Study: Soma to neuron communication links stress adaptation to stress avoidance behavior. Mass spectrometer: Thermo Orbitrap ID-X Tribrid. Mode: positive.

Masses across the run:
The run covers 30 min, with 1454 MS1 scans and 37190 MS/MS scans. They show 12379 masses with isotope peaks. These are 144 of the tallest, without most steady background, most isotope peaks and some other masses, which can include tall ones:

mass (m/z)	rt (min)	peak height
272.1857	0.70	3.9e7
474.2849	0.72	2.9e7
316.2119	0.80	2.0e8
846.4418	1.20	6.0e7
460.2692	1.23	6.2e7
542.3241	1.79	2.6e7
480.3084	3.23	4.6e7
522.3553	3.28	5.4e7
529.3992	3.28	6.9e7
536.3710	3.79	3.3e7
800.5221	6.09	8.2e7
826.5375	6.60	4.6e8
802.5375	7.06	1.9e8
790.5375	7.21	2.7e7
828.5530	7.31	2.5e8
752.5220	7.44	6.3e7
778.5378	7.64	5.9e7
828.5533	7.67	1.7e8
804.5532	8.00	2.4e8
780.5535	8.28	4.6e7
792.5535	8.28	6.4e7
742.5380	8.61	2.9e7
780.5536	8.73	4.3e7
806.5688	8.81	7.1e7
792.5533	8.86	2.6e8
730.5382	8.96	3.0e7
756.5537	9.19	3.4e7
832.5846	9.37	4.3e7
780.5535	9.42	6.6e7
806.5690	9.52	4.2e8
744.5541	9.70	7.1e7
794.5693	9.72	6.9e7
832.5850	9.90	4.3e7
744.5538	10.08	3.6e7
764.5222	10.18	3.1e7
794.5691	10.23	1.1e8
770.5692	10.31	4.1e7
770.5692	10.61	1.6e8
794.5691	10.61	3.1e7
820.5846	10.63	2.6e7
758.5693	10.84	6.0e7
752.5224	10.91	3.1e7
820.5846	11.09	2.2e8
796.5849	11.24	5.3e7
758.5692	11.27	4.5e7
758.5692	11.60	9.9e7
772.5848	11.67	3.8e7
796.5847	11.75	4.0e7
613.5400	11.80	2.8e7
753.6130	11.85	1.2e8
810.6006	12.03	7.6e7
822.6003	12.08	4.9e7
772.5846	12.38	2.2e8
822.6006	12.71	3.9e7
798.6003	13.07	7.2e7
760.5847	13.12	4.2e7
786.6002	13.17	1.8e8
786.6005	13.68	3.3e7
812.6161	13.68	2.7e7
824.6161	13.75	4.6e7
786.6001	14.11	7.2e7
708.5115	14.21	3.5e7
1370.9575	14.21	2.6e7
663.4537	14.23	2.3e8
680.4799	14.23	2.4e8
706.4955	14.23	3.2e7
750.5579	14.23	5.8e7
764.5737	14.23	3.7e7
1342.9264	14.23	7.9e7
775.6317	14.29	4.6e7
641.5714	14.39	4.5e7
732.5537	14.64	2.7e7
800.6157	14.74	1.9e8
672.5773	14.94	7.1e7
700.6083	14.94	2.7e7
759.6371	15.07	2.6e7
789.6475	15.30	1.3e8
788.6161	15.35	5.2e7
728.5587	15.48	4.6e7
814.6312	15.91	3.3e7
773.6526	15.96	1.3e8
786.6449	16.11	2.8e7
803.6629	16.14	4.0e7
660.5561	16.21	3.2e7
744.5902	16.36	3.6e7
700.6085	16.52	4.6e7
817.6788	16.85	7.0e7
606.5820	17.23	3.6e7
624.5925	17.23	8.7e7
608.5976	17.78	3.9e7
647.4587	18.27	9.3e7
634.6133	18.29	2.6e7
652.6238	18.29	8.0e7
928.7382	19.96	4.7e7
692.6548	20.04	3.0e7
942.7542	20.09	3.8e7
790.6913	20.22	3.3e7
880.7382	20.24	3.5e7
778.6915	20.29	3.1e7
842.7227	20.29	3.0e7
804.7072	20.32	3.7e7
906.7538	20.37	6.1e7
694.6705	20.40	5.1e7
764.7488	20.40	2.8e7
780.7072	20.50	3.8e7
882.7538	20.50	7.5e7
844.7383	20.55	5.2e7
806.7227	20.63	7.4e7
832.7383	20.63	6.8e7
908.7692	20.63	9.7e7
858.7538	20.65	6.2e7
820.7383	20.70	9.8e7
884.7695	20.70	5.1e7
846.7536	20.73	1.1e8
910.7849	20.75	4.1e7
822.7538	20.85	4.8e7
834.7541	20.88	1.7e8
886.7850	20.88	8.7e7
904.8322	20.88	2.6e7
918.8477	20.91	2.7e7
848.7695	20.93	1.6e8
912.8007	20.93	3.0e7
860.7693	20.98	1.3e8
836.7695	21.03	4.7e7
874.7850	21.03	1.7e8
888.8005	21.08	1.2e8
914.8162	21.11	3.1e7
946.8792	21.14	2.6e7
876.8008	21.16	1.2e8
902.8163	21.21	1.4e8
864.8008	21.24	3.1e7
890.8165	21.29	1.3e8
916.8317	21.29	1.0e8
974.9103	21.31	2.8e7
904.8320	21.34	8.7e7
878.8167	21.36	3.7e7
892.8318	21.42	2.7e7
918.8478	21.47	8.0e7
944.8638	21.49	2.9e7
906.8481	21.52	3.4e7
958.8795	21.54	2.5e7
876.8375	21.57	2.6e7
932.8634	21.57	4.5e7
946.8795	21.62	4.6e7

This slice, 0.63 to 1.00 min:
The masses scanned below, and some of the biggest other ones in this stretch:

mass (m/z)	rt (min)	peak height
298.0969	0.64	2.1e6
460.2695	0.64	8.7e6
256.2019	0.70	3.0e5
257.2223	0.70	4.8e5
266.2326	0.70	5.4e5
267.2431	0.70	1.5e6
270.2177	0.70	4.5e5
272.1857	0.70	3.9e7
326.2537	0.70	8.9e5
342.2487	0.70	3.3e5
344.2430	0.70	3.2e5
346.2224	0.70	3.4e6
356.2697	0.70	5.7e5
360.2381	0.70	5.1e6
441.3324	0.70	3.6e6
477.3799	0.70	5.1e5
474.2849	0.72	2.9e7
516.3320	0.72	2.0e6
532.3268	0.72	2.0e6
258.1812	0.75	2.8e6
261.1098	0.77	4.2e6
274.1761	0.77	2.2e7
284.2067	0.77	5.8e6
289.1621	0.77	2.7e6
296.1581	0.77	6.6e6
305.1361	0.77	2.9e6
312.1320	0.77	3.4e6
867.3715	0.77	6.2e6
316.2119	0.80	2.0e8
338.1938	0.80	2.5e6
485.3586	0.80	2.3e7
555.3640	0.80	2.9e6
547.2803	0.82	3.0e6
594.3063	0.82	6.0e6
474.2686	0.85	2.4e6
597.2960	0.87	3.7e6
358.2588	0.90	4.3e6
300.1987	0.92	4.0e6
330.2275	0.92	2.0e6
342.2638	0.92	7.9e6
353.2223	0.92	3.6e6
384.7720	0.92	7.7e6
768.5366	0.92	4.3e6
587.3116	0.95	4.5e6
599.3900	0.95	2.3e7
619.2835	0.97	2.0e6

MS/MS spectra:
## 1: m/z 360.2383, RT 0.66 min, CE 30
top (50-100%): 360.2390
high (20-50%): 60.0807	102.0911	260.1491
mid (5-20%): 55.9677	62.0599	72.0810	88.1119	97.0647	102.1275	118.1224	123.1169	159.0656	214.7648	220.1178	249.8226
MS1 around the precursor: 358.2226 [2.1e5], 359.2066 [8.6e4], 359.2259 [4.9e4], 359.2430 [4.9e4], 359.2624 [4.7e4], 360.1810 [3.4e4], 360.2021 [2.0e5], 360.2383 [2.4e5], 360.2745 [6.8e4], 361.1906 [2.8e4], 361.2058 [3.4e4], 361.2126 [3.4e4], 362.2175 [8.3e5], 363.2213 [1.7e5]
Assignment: Composition C18H34NO6+; not identified further.
Peaks: 360.2390: precursor; 260.1491: C12H22NO5+ (loss of C6H12O); 220.1178: C9H18NO5+ (loss of C9H16O); 159.0656: C7H11O4+; 123.1169: C9H15+; 118.1224: C6H16NO+; 102.1275: C6H16N+; 102.0911: C5H12NO+; 97.0647: C6H9O+; 88.1119: C5H14N+; 72.0810: C4H10N+; 62.0599: C2H8NO+; 60.0807: C3H10N+

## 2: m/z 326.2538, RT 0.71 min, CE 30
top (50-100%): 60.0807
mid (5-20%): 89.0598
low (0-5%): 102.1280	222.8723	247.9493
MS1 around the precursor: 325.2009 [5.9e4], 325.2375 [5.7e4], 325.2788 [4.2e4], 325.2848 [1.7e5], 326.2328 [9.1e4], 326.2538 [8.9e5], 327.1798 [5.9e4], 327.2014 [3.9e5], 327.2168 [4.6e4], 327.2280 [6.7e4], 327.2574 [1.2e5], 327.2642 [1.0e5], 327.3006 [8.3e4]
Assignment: Small ions: 89.0598 C4H9O2+, 60.0807 C3H10N+. Formula: undetermined. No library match.

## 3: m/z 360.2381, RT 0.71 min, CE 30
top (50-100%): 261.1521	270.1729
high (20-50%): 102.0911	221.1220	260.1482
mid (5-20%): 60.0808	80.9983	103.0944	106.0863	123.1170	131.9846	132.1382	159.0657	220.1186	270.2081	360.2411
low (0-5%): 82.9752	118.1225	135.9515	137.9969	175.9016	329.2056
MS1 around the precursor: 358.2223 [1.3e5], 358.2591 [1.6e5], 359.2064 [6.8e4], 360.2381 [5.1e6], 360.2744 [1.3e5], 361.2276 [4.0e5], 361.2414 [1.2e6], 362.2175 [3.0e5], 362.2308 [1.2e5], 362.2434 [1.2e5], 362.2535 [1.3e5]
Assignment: Composition C18H34NO6+; not identified further. A better scan would help confirm this. Some main peaks are unassigned, so the spectrum may be mixed.

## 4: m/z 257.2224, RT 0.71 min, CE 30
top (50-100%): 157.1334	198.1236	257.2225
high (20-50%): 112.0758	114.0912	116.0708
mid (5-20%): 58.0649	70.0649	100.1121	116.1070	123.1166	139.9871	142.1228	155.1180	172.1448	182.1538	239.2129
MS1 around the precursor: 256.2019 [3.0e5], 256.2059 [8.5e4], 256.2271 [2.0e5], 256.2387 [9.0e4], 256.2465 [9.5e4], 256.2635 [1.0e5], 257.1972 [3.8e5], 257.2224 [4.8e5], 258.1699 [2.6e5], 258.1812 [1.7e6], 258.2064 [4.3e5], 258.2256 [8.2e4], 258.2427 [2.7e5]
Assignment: Composition C14H29N2O2+; not identified further.
Peaks: 257.2225: precursor; 182.1538: C11H20NO+ (loss of C3H9NO); 157.1334: C8H17N2O+ (loss of C6H12O); 155.1180: C8H15N2O+ (loss of C6H14O); 142.1228: C8H16NO+ (loss of C6H13NO); 123.1166: C9H15+ (loss of C5H14N2O2); 116.1070: C6H14NO+ (loss of C8H15NO); 116.0708: C5H10NO2+ (loss of C9H19N); 114.0912: C6H12NO+ (loss of C8H17NO); 112.0758: C6H10NO+ (loss of C8H19NO); 100.1121: C6H14N+ (loss of C8H15NO2); 70.0649: C4H8N+ (loss of C10H21NO2); 58.0649: C3H8N+ (loss of C11H21NO2)

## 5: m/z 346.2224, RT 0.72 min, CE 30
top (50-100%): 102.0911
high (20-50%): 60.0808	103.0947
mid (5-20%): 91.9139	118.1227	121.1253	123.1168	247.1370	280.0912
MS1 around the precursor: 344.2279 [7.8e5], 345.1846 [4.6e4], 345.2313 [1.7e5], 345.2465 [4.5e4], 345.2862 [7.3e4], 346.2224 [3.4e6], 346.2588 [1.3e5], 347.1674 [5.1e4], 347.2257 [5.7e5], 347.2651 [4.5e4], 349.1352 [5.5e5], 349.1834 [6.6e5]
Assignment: Best ion formula, uncertain: C17H32NO6+.
Peaks: 123.1168: C9H15+; 118.1227: C6H16NO+; 102.0911: C5H12NO+; 60.0808: C3H10N+

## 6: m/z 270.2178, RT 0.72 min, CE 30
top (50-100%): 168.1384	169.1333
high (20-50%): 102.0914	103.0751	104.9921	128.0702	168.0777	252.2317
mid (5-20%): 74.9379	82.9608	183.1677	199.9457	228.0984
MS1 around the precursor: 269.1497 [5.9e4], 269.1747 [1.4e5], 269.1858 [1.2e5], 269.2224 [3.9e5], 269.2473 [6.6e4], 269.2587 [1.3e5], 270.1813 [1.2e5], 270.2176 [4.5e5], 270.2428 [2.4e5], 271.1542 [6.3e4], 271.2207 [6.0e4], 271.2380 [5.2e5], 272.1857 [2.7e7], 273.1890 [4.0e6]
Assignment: Small ions: 169.1333 C9H17N2O+, 168.1384 C10H18NO+, 128.0702 C6H10NO2+, 103.0751 C5H11O2+, 102.0914 C5H12NO+. Ranked ion formulas (unconfirmed): C14H28N3O2+, score 0.27. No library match.

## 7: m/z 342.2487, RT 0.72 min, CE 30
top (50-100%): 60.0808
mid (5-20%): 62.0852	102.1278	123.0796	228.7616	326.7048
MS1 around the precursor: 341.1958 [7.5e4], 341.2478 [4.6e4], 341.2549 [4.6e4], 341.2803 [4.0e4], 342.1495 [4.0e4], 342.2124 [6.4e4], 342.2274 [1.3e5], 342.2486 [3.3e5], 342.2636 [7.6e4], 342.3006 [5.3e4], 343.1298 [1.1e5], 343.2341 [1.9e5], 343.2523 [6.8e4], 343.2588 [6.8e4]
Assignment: Small ions: 102.1278 C6H16N+, 60.0808 C3H10N+. Formula: undetermined. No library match. The spectrum may be mixed.

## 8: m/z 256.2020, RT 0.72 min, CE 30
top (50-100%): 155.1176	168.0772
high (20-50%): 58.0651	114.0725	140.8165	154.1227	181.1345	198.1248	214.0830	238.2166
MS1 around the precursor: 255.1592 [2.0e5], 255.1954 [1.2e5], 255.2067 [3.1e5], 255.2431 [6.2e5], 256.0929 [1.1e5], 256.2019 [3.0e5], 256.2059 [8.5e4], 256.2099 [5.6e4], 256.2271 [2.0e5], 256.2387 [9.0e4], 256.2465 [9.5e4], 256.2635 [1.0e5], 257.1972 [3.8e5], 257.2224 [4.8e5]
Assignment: Small ions: 155.1176 C8H15N2O+, 154.1227 C9H16NO+, 58.0651 C3H8N+. Formula: undetermined. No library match. The spectrum may be mixed.

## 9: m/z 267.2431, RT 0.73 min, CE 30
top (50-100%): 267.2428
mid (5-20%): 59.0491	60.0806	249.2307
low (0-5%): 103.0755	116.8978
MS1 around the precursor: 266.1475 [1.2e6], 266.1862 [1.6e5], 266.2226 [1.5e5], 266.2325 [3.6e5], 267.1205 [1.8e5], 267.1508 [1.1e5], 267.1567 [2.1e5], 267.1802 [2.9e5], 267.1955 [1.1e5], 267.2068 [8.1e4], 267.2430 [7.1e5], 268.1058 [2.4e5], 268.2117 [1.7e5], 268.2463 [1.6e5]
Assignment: Best ion formula, uncertain: C16H31N2O+. The spectrum may be mixed.
Peaks: 267.2428: precursor; 60.0806: C3H10N+; 59.0491: C3H7O+

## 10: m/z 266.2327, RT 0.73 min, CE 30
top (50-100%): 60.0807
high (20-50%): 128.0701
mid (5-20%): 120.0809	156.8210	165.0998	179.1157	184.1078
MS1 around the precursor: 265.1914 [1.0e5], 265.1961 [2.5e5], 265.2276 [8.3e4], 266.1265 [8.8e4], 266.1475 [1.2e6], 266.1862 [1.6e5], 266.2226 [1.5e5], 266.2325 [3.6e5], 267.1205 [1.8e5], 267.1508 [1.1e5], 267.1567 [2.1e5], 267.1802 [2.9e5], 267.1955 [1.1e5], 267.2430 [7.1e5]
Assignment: Small ions: 60.0807 C3H10N+. Formula: undetermined. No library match. The spectrum may be mixed.

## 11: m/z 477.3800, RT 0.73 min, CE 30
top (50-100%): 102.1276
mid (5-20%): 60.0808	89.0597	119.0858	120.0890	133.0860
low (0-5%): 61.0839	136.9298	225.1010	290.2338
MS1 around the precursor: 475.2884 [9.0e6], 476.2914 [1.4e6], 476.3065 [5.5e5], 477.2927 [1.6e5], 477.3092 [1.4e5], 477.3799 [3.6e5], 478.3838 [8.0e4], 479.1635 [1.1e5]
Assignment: Small ions: 133.0860 C6H13O3+, 102.1276 C6H16N+, 89.0597 C4H9O2+, 60.0808 C3H10N+. Ranked ion formulas (unconfirmed): C27H49N4O3+, score 0.25. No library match.

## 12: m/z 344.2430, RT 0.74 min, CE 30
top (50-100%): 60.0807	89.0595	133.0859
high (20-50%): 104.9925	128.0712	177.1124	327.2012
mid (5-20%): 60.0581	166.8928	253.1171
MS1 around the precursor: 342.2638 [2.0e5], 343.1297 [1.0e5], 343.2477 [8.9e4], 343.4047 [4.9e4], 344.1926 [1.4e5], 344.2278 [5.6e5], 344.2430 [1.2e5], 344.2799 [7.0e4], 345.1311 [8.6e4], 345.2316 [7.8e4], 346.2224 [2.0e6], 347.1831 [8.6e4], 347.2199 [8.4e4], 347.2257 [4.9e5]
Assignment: Best ion formula, uncertain: C18H34NO5+. A better scan would help confirm this. The spectrum may be mixed.
Peaks: 128.0712: C6H10NO2+; 60.0807: C3H10N+

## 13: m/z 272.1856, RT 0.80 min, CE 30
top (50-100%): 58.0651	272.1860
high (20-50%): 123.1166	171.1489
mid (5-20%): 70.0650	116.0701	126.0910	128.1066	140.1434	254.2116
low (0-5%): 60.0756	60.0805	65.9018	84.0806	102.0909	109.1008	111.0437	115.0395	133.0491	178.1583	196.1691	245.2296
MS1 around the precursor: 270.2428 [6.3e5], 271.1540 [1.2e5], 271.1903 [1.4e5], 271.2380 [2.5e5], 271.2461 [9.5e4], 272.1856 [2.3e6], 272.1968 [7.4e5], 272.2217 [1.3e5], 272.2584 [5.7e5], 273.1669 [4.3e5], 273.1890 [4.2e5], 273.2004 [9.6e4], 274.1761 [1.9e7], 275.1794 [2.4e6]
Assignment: Likely formula C14H25NO4 ([M+H]+, ion C14H26NO4+).
Possible structures for C14H25NO4 [M+H]+ (probability): 25% COC(=O)CCC(=O)OC1CC(C)(C)NC(C)(C)C1; 23% CC1(C)CC(OC(=O)CCCC(=O)O)CC(C)(C)N1; 4% CC(CC(=O)OC1CC(C)(C)NC(C)(C)C1)C(=O)O; 48% none of these
Peaks: 272.1860: precursor; 196.1691: C12H22NO+ (loss of C2H4O3); 178.1583: C12H20N+ (loss of C2H6O4); 140.1434: C9H18N+ (loss of C5H8O4); 128.1066: C7H14NO+ (loss of C7H12O3); 126.0910: C7H12NO+ (loss of C7H14O3); 123.1166: C9H15+ (loss of C5H11NO4); 116.0701: C5H10NO2+ (loss of C9H16O2); 115.0395: C5H7O3+ (loss of C9H19NO); 84.0806: C5H10N+ (loss of C9H16O4); 70.0650: C4H8N+; 58.0651: C3H8N+

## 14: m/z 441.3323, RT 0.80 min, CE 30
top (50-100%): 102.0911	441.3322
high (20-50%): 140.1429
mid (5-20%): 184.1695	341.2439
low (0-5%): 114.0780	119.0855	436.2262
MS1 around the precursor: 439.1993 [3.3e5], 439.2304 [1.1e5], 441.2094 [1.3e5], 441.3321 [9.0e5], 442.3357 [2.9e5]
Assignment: Likely formula C24H44N2O5 ([M+H]+, ion C24H45N2O5+).
Possible structures for C24H44N2O5 [M+H]+ (probability): 12% CC1(C)CC(OC(=O)CCC(=O)OC2CC(C)(C)N(CCO)C(C)(C)C2)CC(C)(C)N1 (in silico); 88% none of these
Peaks: 441.3322: precursor; 184.1695: C11H22NO+; 140.1429: C9H18N+; 119.0855: C9H11+; 102.0911: C5H12NO+

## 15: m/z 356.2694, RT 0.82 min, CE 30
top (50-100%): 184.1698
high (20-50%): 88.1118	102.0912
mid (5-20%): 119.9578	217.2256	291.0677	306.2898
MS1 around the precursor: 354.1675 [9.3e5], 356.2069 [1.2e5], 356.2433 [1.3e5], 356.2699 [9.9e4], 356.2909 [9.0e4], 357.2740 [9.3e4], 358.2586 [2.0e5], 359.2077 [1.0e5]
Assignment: Small ions: 102.0912 C5H12NO+, 88.1118 C5H14N+. Formula: undetermined. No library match. The spectrum may be mixed.

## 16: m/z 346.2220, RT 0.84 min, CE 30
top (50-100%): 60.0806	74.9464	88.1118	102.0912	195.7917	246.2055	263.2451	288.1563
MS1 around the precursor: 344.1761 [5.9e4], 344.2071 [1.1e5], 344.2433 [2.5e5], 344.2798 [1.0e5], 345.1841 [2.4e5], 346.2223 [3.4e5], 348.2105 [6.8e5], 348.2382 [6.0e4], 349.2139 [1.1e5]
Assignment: Best ion formula, uncertain: C17H32NO6+. A better scan would help confirm this.
Peaks: 246.2055: C13H28NO3+ (loss of C4H4O3); 102.0912: C5H12NO+; 88.1118: C5H14N+; 60.0806: C3H10N+

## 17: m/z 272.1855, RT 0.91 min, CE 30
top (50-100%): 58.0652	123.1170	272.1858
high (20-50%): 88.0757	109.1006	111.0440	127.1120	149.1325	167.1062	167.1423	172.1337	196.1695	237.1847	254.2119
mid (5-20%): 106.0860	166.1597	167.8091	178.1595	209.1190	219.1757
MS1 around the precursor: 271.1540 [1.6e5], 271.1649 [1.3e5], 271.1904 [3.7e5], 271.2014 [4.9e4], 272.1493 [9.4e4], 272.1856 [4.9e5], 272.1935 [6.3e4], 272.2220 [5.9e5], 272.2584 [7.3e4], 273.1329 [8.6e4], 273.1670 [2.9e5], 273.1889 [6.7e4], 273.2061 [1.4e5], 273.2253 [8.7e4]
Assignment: Best ion formula, uncertain: C14H26NO4+. The spectrum may be mixed.
Peaks: 272.1858: precursor; 196.1695: C12H22NO+ (loss of C2H4O3); 178.1595: C12H20N+ (loss of C2H6O4); 172.1337: C9H18NO2+ (loss of C5H8O2); 167.1423: C11H19O+ (loss of C3H7NO3); 167.1062: C10H15O2+ (loss of C4H11NO2); 166.1597: C11H20N+ (loss of C3H6O4); 149.1325: C11H17+ (loss of C3H9NO4); 127.1120: C8H15O+ (loss of C6H11NO3); 123.1170: C9H15+ (loss of C5H11NO4); 111.0440: C6H7O2+ (loss of C8H19NO2); 109.1006: C8H13+ (loss of C6H13NO4); 106.0860: C4H12NO2+ (loss of C10H14O2); 88.0757: C4H10NO+ (loss of C10H16O3); 58.0652: C3H8N+

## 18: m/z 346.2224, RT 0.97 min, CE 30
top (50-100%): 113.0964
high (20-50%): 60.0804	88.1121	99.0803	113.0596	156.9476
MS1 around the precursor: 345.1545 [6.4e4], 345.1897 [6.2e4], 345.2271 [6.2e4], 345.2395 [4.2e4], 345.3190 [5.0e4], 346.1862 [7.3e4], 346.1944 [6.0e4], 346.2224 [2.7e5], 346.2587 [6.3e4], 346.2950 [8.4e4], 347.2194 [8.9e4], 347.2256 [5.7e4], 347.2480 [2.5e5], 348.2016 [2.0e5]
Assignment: Best ion formula, uncertain: C17H32NO6+. The spectrum may be mixed.
Peaks: 113.0964: C7H13O+; 113.0596: C6H9O2+; 99.0803: C6H11O+; 88.1121: C5H14N+; 60.0804: C3H10N+

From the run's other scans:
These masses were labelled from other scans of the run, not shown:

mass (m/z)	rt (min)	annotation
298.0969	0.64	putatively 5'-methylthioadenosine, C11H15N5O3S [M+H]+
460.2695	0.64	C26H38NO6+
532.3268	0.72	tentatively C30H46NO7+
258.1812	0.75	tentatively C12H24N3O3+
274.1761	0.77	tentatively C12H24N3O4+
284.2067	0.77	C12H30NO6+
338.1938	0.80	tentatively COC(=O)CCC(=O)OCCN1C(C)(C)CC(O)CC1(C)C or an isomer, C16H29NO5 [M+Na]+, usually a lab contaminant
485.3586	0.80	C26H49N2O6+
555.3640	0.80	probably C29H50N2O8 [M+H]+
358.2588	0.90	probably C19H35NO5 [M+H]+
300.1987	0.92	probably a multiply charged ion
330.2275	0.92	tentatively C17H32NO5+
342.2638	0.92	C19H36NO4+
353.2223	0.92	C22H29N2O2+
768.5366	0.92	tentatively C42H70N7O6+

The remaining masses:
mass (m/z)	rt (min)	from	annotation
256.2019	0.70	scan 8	no label
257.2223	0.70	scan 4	C14H29N2O2+
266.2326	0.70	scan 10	no label
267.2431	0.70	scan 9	tentatively C16H31N2O+ (the spectrum may be mixed)
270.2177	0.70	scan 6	no label
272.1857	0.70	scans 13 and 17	probably C14H25NO4 [M+H]+
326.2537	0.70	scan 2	no label
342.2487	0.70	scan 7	no label
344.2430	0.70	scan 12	tentatively C18H34NO5+ (the spectrum may be mixed)
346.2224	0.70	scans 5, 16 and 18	tentatively C17H32NO6+
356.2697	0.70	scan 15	no label
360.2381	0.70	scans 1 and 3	C18H34NO6+
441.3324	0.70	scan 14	probably C24H44N2O5 [M+H]+
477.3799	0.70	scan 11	no label
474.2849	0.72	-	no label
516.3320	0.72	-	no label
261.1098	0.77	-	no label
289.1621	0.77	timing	probably [M+Na]+ of the molecule that gives 284.2067 (C12H26O6)
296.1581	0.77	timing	probably [M+Na]+ of the molecule that gives 274.1761 (tentatively C12H23N3O4)
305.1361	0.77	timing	probably [M+K]+ of the molecule that gives 284.2067 (C12H26O6)
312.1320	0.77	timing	probably [M+K]+ of the molecule that gives 274.1761 (tentatively C12H23N3O4)
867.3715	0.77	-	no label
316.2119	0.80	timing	probably [M+H]+ of the molecule that gives 338.1938 (tentatively COC(=O)CCC(=O)OCCN1C(C)(C)CC(O)CC1(C)C or an isomer), usually a lab contaminant
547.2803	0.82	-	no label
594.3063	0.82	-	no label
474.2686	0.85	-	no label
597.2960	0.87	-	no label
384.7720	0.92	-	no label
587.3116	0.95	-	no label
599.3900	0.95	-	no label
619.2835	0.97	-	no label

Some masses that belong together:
- At 0.77 min, 3 masses probably come from one molecule, C12H23N3O4: 274.1761 [M+H]+, 296.1581 [M+Na]+ and 312.1320 [M+K]+.
- At 0.77 min, 3 masses probably come from one molecule, C12H26O6: 284.2067 [M+NH4]+, 289.1621 [M+Na]+ and 305.1361 [M+K]+.
- At 0.80 min, 2 masses probably come from one molecule, tentatively COC(=O)CCC(=O)OCCN1C(C)(C)CC(O)CC1(C)C or an isomer (C16H29NO5), usually a lab contaminant: 338.1938 [M+Na]+ and 316.2119 [M+H]+.